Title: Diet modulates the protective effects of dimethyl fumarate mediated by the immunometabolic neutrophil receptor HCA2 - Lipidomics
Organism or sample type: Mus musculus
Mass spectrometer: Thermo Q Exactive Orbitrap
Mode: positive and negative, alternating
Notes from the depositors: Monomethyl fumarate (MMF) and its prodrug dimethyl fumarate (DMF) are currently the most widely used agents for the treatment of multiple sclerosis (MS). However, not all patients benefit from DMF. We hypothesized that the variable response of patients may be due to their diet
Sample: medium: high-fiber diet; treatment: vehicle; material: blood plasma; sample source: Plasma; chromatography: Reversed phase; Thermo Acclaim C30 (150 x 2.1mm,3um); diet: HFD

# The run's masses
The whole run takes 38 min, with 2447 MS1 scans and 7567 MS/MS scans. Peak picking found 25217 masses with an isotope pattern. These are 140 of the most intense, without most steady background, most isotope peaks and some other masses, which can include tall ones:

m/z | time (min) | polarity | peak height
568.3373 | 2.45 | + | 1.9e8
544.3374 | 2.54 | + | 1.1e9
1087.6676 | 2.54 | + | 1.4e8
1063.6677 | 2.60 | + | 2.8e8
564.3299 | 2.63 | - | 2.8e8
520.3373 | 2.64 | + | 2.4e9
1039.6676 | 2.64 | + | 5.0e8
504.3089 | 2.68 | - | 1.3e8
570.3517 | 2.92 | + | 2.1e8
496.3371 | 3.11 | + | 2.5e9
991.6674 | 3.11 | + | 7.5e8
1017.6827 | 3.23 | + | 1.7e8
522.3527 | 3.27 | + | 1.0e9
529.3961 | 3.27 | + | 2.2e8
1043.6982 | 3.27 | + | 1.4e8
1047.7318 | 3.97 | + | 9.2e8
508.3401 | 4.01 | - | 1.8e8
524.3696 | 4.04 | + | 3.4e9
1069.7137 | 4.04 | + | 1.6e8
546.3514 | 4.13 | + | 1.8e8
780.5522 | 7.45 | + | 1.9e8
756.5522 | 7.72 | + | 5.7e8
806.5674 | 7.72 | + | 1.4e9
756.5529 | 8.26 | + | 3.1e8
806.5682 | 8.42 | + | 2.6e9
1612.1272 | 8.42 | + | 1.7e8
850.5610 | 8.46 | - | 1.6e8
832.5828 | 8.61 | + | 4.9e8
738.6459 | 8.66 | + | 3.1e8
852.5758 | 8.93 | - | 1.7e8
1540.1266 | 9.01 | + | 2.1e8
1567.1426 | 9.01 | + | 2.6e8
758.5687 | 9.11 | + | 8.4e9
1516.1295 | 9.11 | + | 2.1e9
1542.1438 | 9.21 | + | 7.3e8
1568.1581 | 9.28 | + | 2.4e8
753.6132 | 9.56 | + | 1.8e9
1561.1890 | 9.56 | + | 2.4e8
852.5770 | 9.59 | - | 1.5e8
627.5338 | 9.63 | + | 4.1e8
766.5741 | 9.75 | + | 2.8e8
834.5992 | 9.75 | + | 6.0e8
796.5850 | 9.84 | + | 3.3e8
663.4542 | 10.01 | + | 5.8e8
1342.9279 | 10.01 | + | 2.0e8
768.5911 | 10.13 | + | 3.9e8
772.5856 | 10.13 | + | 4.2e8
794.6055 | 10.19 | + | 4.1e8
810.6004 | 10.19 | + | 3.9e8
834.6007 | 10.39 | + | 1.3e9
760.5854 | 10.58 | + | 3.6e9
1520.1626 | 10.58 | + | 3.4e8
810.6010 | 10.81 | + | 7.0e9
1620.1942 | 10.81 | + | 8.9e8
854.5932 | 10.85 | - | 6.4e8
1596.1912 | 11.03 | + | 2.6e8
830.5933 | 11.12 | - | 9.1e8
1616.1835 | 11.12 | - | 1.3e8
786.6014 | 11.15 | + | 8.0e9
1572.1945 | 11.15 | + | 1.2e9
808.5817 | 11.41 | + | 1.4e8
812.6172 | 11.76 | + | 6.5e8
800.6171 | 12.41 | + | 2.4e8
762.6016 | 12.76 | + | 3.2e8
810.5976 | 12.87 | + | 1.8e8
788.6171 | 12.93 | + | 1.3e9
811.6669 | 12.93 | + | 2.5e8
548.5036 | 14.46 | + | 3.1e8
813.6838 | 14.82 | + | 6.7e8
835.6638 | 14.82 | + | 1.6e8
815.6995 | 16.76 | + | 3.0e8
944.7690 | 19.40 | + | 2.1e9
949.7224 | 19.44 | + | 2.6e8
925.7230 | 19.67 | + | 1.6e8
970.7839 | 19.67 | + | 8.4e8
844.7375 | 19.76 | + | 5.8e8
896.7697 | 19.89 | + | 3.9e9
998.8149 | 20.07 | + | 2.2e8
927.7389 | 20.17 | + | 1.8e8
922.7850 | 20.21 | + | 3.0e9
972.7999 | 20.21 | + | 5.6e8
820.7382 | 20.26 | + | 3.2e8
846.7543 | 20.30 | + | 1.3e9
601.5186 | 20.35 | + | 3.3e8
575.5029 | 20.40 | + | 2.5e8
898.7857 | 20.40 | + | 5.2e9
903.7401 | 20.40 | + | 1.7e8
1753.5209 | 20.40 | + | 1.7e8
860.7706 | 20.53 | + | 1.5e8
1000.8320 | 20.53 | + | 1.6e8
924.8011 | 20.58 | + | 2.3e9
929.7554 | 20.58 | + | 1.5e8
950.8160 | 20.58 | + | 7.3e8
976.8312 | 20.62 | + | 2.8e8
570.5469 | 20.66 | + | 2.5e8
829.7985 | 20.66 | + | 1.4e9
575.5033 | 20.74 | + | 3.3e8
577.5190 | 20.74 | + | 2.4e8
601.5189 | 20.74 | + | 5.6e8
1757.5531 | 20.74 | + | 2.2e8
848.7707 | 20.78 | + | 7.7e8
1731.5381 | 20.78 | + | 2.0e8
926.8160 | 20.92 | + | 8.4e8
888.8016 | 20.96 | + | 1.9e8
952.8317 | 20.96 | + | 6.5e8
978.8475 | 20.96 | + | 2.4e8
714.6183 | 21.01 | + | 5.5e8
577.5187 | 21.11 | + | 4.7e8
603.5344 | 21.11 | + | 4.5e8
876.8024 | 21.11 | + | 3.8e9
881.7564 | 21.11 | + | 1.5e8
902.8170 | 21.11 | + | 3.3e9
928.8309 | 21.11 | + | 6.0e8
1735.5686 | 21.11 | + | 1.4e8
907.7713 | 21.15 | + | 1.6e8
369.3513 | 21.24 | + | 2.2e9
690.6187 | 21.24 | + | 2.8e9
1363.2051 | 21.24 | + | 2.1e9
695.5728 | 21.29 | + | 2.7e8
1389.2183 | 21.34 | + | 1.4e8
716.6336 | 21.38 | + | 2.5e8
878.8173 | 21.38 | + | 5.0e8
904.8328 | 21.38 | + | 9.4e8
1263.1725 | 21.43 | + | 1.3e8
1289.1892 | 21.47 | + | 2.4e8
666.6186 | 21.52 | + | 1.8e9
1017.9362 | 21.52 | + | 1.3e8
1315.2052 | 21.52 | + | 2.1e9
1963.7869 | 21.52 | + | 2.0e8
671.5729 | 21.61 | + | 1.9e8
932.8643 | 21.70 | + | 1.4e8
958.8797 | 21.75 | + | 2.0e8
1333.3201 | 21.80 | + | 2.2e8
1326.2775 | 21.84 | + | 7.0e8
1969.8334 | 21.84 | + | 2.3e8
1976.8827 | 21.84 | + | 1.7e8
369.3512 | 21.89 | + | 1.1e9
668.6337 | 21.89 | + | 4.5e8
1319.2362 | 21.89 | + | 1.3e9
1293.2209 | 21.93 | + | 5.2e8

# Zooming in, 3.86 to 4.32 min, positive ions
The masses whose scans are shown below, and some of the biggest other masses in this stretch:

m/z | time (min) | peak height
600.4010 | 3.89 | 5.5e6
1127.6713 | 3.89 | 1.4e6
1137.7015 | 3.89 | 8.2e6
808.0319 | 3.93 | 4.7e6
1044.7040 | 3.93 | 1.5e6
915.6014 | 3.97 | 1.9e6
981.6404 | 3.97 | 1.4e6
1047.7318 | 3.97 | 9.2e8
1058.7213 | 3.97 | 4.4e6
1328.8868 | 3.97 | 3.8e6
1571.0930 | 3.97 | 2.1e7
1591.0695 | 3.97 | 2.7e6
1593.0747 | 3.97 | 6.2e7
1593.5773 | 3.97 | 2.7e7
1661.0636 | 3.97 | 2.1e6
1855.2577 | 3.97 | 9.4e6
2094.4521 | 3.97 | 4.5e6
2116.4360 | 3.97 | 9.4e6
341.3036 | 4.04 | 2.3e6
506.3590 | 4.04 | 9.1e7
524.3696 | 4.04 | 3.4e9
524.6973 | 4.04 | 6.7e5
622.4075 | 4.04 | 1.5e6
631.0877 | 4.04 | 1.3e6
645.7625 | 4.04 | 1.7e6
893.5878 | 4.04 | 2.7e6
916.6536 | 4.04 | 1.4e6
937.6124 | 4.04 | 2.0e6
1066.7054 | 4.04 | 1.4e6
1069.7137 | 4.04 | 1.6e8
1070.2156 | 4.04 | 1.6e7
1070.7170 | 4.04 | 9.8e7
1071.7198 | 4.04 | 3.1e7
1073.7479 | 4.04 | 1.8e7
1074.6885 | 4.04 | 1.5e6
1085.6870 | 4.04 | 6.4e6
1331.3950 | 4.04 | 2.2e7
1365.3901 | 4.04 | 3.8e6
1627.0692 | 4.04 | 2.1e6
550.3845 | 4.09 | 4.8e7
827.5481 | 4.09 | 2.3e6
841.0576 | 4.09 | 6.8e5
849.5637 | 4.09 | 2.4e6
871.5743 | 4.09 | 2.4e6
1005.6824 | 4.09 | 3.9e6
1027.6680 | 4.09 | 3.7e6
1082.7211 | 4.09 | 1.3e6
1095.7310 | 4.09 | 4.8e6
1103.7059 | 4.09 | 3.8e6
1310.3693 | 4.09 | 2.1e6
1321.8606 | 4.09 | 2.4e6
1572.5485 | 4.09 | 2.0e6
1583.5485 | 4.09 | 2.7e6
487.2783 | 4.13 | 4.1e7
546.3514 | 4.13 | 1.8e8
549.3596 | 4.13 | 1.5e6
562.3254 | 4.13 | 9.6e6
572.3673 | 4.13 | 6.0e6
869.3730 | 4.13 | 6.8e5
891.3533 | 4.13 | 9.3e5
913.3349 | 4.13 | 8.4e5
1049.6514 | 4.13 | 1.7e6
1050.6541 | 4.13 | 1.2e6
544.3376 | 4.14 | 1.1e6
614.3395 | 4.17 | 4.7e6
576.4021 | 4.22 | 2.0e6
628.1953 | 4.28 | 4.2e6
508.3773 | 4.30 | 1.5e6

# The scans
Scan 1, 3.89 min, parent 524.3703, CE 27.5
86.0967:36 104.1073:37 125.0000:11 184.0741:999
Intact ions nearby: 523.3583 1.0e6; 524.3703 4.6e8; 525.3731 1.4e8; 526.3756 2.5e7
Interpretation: Ion formula C26H55NO7P+; adduct and structure open. Likely class: Glycerophospholipids.
Fragment ions:
- 184.0741: C5H15NO4P+

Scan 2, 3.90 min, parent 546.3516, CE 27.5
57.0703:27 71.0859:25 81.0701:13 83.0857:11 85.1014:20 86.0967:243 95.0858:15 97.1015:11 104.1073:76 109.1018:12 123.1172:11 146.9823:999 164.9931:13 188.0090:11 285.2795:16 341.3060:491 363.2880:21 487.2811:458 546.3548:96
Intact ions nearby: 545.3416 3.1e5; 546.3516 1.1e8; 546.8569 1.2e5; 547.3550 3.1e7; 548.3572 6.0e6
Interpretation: Ion formula C26H54NNaO7P+; adduct and structure open. Likely class: Glycerophospholipids.
Fragment ions:
- 546.3548: precursor
- 487.2811: C23H45NaO7P+ (loss of C3H9N)
- 341.3060: C21H41O3+
- 146.9823: C2H5NaO4P+
- 104.1073: C5H14NO+
- 86.0967: C5H12N+

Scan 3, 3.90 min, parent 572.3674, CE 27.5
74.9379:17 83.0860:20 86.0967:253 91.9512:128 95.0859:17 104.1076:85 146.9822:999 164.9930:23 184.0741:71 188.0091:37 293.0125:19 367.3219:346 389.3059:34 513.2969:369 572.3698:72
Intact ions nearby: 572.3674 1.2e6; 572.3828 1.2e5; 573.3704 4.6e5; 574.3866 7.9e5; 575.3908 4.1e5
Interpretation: Likely formula C28H56NO7P ([M+Na]+, ion C28H56NNaO7P+). Likely class: Glycerophospholipids.
Fragment ions:
- 572.3698: precursor
- 513.2969: C25H47NaO7P+ (loss of C3H9N)
- 146.9822: C2H5NaO4P+
- 104.1076: C5H14NO+
- 86.0967: C5H12N+

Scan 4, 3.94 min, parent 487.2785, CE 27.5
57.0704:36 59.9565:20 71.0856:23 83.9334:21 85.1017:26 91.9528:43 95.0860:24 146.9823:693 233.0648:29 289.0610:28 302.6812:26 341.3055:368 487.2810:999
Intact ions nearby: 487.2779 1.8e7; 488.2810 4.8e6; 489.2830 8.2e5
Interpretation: Likely formula C23H45O7P ([M+Na]+, ion C23H45NaO7P+). Likely class: Glycerophospholipids.
Fragment ions:
- 487.2810: precursor
- 341.3055: C21H41O3+ (loss of C2H4NaO4P)
- 146.9823: C2H5NaO4P+
- 57.0704: C4H9+
Structure candidates for C23H45O7P [M+Na]+, most likely first:
- CCCCCCCCCCCCCCCCCC(=O)OCC(O)COP1(=O)OCCO1 (in silico) 19%
- other 81%

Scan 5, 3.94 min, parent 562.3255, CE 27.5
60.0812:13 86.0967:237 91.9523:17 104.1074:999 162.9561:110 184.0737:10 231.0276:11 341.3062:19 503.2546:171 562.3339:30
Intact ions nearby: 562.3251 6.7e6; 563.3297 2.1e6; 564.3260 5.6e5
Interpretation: Comes out with scan 2, and together they fit one molecule, C26H54NO7P, as [M+Na]+ there and [M+K]+ here. Likely the lipid LPC 18:0 (C26H54NO7P, [M+K]+).
Fragment ions:
- 562.3339: precursor
- 503.2546: C23H45KO7P+ (loss of C3H9N)
- 162.9561: C2H5KO4P+
- 104.1074: C5H14NO+
- 86.0967: C5H12N+

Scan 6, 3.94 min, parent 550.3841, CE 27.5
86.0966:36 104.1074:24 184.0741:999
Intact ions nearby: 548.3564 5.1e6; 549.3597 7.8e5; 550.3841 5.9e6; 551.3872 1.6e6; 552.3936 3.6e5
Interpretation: Elutes with scan 3, and the two masses fit one molecule, C28H56NO7P, as [M+Na]+ there and [M+H]+ here. Lipid LPC 20:1 (C28H56NO7P, [M+H]+); chains and positions are not fixed.
Fragment ions:
- 184.0741: C5H15NO4P+

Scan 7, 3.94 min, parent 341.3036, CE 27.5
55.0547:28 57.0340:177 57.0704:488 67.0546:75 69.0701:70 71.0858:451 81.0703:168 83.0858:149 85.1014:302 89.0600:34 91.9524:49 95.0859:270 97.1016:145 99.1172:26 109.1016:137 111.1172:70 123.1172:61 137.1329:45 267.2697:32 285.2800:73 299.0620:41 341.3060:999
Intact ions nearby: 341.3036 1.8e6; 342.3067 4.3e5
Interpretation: Ion formula C21H41O3+; adduct and structure open. Likely class: Glycerolipids.
Fragment ions:
- 341.3060: precursor
- 285.2800: C18H37O2+ (loss of C3H4O)
- 267.2697: C18H35O+ (loss of C3H6O2)
- 137.1329: C10H17+
- 123.1172: C9H15+
- 111.1172: C8H15+
- 109.1016: C8H13+
- 99.1172: C7H15+
- 97.1016: C7H13+
- 95.0859: C7H11+
- 85.1014: C6H13+
- 83.0858: C6H11+
- 81.0703: C6H9+
- 71.0858: C5H11+
- 69.0701: C5H9+
- 67.0546: C5H7+
- 57.0704: C4H9+
- 57.0340: C3H5O+
- 55.0547: C4H7+

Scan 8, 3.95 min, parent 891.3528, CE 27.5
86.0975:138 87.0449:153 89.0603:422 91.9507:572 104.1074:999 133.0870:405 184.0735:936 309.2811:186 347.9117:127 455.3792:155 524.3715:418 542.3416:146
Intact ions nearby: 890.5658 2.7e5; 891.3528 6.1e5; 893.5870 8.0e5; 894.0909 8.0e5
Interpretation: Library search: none. No formula scored well. Low-mass fragments fit 133.0870 C6H13O3+, 104.1074 C5H14NO+, 89.0603 C4H9O2+, 87.0449 C4H7O2+, 86.0975 C5H12N+. Possible markers: 133.0870 (polyethylene glycol unit), 104.1074 (choline), 89.0603 (polyethylene glycol unit).

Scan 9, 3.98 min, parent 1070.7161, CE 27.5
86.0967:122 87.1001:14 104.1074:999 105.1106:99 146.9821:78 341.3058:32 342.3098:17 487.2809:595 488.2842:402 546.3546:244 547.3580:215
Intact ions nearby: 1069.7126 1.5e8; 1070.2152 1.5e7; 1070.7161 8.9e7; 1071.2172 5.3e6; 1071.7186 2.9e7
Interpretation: Ion formula C52H108N2NaO14P2+; adduct and structure open. What was isolated is the M+1 isotope of that ion.

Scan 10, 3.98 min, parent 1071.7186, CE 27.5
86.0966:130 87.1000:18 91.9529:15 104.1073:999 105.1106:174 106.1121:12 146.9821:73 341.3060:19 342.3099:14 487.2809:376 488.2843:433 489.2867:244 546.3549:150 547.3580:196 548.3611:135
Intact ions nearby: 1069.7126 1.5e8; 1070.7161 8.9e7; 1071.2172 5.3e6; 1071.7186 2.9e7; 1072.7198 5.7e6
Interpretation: Ion formula probably C52H108N2NaO14P2+. What was isolated is the M+2 isotope of that ion.

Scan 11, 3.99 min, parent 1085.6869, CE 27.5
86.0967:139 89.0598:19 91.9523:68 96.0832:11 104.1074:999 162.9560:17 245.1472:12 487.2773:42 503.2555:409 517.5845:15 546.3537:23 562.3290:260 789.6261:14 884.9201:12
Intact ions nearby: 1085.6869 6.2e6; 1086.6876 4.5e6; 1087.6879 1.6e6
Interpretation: Elutes with scan 5, and the two masses fit one molecule, C26H54NO7P, as [M+K]+ there and [2M+K]+ here. The ion is then C52H108KN2O14P2+.
Fragment ions:
- 104.1074: C5H14NO+
- 86.0967: C5H12N+

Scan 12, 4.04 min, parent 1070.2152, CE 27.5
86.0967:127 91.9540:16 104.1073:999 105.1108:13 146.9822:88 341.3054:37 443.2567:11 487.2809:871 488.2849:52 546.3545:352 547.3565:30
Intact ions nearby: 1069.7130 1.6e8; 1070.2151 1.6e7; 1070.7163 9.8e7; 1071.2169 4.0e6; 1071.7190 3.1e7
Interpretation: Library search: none. No formula scored well. Low-mass fragments fit 104.1073 C5H14NO+, 86.0967 C5H12N+. Possible markers: 104.1073 (choline).

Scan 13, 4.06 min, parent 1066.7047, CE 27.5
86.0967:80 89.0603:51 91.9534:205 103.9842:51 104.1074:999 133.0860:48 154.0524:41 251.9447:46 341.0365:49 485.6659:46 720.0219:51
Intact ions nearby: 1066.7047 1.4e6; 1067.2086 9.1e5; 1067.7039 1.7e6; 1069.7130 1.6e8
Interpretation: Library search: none. No formula scored well. Low-mass fragments fit 104.1074 C5H14NO+, 89.0603 C4H9O2+, 86.0967 C5H12N+. Possible markers: 104.1074 (choline).

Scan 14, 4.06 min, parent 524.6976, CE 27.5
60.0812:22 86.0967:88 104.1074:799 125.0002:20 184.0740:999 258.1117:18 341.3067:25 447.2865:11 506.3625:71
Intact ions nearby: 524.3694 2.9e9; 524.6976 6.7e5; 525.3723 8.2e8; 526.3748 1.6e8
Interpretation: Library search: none. No formula scored well. Low-mass fragments fit 104.1074 C5H14NO+, 86.0967 C5H12N+. Possible markers: 104.1074 (choline). The spectrum may be mixed.

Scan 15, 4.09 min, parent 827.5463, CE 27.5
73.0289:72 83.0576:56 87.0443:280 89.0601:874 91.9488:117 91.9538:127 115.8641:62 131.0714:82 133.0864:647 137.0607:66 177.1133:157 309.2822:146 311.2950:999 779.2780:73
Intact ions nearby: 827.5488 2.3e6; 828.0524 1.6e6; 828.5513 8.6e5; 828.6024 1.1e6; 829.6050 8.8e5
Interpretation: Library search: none. No formula scored well. Low-mass fragments fit 131.0714 C6H11O3+, 89.0601 C4H9O2+, 87.0443 C4H7O2+, 73.0289 C3H5O2+. Possible markers: 89.0601 (polyethylene glycol unit).

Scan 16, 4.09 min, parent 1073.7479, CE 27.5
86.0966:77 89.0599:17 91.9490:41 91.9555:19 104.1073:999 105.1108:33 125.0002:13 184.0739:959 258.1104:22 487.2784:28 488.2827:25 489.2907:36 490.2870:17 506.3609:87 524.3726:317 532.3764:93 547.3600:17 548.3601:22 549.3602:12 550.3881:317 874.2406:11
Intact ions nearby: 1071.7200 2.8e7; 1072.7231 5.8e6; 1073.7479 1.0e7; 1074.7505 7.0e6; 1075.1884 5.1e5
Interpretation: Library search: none. No formula scored well. Low-mass fragments fit 104.1073 C5H14NO+, 86.0966 C5H12N+. Possible markers: 104.1073 (choline).

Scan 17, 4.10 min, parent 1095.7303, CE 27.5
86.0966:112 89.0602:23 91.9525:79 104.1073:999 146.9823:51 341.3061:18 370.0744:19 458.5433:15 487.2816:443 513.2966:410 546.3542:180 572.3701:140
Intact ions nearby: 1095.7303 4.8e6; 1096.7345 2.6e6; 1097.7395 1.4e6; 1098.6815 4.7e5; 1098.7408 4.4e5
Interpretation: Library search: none. No formula scored well. Low-mass fragments fit 104.1073 C5H14NO+, 86.0966 C5H12N+. Possible markers: 104.1073 (choline).

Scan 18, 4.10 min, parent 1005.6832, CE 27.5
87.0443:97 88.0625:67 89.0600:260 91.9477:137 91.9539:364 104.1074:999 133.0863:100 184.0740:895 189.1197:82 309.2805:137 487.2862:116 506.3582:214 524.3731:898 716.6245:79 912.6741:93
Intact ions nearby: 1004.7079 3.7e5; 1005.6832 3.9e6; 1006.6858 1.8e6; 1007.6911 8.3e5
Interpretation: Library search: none. No formula scored well. Low-mass fragments fit 104.1074 C5H14NO+, 89.0600 C4H9O2+, 87.0443 C4H7O2+. Possible markers: 104.1074 (choline), 89.0600 (polyethylene glycol unit).

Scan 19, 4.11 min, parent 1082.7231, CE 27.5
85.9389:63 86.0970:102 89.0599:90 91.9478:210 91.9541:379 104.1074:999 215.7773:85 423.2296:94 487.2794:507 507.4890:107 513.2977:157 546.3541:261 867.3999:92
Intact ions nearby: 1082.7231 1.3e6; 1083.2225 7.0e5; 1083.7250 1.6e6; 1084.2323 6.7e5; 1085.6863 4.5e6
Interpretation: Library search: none. No formula scored well. Low-mass fragments fit 104.1074 C5H14NO+, 89.0599 C4H9O2+, 86.0970 C5H12N+. Possible markers: 104.1074 (choline).

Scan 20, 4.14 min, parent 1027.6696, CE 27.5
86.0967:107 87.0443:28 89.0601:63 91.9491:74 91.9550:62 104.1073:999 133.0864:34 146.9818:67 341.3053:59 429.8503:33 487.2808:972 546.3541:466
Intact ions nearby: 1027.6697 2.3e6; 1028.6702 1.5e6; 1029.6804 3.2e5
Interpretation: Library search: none. No formula scored well. Low-mass fragments fit 104.1073 C5H14NO+, 89.0601 C4H9O2+, 86.0967 C5H12N+. Possible markers: 104.1073 (choline).

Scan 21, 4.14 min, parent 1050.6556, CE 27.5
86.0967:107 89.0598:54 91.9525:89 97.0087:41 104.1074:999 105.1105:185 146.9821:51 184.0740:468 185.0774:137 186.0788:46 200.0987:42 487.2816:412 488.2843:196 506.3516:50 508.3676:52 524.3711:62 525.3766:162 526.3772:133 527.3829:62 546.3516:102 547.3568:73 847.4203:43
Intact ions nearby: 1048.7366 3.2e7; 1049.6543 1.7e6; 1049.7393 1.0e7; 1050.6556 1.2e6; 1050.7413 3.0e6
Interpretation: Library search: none. No formula scored well. Low-mass fragments fit 104.1074 C5H14NO+, 89.0598 C4H9O2+, 86.0967 C5H12N+. Possible markers: 104.1074 (choline). The spectrum may be mixed.

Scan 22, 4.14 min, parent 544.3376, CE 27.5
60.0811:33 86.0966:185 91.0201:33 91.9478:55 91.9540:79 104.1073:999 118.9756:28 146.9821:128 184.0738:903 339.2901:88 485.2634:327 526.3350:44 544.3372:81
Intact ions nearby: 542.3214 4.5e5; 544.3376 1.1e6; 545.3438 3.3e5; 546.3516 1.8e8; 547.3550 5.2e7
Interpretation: Likely the lipid LPC 20:4 (C28H50NO7P, [M+H]+).
Fragment ions:
- 544.3372: precursor
- 339.2901: C21H39O3+
- 184.0738: C5H15NO4P+
- 104.1073: C5H14NO+
- 86.0966: C5H12N+

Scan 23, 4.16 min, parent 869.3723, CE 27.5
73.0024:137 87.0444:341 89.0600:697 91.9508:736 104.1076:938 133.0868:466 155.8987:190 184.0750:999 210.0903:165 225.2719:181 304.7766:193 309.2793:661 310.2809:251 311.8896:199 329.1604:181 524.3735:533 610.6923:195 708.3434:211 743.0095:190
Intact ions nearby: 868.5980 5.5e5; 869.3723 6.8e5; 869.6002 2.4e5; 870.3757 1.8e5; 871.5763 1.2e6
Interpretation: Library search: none. No formula scored well. Low-mass fragments fit 104.1076 C5H14NO+, 89.0600 C4H9O2+, 87.0444 C4H7O2+. Possible markers: 104.1076 (choline), 89.0600 (polyethylene glycol unit).

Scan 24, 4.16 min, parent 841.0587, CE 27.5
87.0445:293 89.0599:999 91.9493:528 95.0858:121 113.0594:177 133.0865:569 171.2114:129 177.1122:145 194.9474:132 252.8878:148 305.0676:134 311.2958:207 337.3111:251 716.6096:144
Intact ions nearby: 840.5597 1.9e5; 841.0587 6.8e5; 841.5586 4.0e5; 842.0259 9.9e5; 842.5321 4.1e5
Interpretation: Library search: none. No formula scored well. Low-mass fragments fit 171.2114 C12H27+, 95.0858 C7H11+, 89.0599 C4H9O2+, 87.0445 C4H7O2+. Possible markers: 89.0599 (polyethylene glycol unit).

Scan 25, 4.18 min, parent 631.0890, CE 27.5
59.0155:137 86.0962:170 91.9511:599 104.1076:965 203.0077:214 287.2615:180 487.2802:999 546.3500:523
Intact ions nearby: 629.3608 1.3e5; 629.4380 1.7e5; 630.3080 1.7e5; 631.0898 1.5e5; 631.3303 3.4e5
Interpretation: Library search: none. No formula scored well. Low-mass fragments fit 104.1076 C5H14NO+, 86.0962 C5H12N+. Possible markers: 104.1076 (choline), 86.0962 (leucine or isoleucine immonium). The spectrum may be mixed.

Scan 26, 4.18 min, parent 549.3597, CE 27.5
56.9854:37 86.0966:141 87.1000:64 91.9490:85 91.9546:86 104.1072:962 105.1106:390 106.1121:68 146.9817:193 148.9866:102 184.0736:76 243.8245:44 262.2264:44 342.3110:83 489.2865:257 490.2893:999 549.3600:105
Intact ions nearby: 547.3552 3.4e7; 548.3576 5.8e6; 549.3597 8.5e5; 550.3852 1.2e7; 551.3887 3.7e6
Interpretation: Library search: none. No formula scored well. Mass differences fit C3H9N to 490.2893. Low-mass fragments fit 104.1072 C5H14NO+, 86.0966 C5H12N+. Possible markers: 104.1072 (choline).

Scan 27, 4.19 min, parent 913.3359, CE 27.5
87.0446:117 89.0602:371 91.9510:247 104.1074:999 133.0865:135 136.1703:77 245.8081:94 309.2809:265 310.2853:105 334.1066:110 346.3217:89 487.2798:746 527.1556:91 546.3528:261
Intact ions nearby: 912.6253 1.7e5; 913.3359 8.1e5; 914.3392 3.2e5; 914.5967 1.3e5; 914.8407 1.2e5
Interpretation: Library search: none. No formula scored well. Low-mass fragments fit 104.1074 C5H14NO+, 89.0602 C4H9O2+, 87.0446 C4H7O2+. Possible markers: 104.1074 (choline), 89.0602 (polyethylene glycol unit).

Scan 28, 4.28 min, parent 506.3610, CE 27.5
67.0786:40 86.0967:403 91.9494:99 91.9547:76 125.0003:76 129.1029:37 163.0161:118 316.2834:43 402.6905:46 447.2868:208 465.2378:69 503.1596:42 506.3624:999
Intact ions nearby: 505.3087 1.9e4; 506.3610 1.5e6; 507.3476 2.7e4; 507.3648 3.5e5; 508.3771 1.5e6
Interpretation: Ion formula C26H53NO6P+; adduct and structure open. Likely class: Glycerophospholipids.
Fragment ions:
- 506.3624: precursor
- 447.2868: C23H44O6P+ (loss of C3H9N)
- 316.2834: C18H38NO3+ (loss of C8H15O3P)
- 163.0161: C5H8O4P+
- 125.0003: C2H6O4P+
- 86.0967: C5H12N+

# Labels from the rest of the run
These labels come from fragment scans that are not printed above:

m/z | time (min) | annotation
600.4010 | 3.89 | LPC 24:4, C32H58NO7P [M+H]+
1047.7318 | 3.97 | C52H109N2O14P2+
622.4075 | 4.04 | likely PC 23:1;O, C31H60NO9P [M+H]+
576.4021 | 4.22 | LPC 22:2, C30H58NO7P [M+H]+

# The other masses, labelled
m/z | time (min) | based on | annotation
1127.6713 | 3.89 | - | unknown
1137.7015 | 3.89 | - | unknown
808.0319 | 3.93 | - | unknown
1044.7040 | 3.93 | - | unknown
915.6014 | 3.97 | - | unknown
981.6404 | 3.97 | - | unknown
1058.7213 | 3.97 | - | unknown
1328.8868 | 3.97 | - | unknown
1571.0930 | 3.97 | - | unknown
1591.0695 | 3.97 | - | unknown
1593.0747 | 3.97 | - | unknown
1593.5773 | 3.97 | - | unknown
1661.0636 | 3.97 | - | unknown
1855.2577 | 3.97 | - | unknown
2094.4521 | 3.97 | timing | probably [2M+H]+ of the molecule that gives 1047.7318 (C52H108N2O14P2)
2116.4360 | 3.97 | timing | probably [2M+Na]+ of the molecule that gives 1047.7318 (C52H108N2O14P2)
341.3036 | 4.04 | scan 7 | C21H41O3+
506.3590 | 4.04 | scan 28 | C26H53NO6P+
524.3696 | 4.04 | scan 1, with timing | probably [M+H]+ of the molecule that gives 562.3254 (likely LPC 18:0)
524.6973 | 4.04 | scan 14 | unknown
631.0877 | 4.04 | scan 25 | unknown
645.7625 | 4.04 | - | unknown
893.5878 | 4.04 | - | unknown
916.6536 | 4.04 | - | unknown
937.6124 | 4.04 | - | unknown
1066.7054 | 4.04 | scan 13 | unknown
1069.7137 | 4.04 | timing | probably [2M+Na]+ of the molecule that gives 562.3254 (likely LPC 18:0)
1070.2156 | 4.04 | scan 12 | unknown
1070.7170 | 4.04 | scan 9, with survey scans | probably an isotope peak of 1069.7137
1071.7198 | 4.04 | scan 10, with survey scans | probably an isotope peak of 1069.7137
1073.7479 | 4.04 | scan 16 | unknown
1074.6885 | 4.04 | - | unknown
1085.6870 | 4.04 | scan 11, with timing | probably [2M+K]+ of the molecule that gives 562.3254 (likely LPC 18:0)
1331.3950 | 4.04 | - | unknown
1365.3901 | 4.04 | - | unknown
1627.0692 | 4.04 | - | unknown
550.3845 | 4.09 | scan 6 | LPC 20:1, C28H56NO7P [M+H]+
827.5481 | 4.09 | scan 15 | unknown
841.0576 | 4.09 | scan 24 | unknown
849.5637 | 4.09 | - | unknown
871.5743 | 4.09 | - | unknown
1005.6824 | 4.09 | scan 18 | unknown
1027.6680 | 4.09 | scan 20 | unknown
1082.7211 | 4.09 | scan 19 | unknown
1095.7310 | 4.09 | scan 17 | unknown
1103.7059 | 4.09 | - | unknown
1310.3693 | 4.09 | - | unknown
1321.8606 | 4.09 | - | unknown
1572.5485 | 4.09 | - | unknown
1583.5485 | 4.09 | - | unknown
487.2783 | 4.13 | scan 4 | probably C23H45O7P [M+Na]+
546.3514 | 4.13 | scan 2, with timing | probably [M+Na]+ of the molecule that gives 562.3254 (likely LPC 18:0)
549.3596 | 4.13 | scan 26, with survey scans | probably an isotope peak of 546.3514
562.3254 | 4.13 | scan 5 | likely LPC 18:0, C26H54NO7P [M+K]+
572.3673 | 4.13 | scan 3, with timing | probably [M+Na]+ of the molecule that gives 550.3845 (LPC 20:1)
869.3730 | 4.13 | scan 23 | unknown
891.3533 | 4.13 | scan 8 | unknown
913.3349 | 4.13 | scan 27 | unknown
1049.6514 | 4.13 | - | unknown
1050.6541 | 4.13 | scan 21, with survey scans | probably an isotope peak of 1049.6514
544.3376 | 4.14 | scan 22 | likely LPC 20:4, C28H50NO7P [M+H]+
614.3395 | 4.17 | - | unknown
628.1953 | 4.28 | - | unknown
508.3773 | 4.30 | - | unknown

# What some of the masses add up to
- At 3.97 min, 3 masses probably come from one molecule, C52H108N2O14P2: 1047.7318 [M+H]+, 2094.4521 [2M+H]+ and 2116.4360 [2M+Na]+.
- At 4.09 min, 2 masses probably come from one molecule, LPC 20:1 (C28H56NO7P): 550.3845 [M+H]+ and 572.3673 [M+Na]+.
- At 4.13 min, 5 masses probably come from one molecule, likely LPC 18:0 (C26H54NO7P): 562.3254 [M+K]+, 524.3696 [M+H]+, 546.3514 [M+Na]+, 1069.7137 [2M+Na]+ and 1085.6870 [2M+K]+.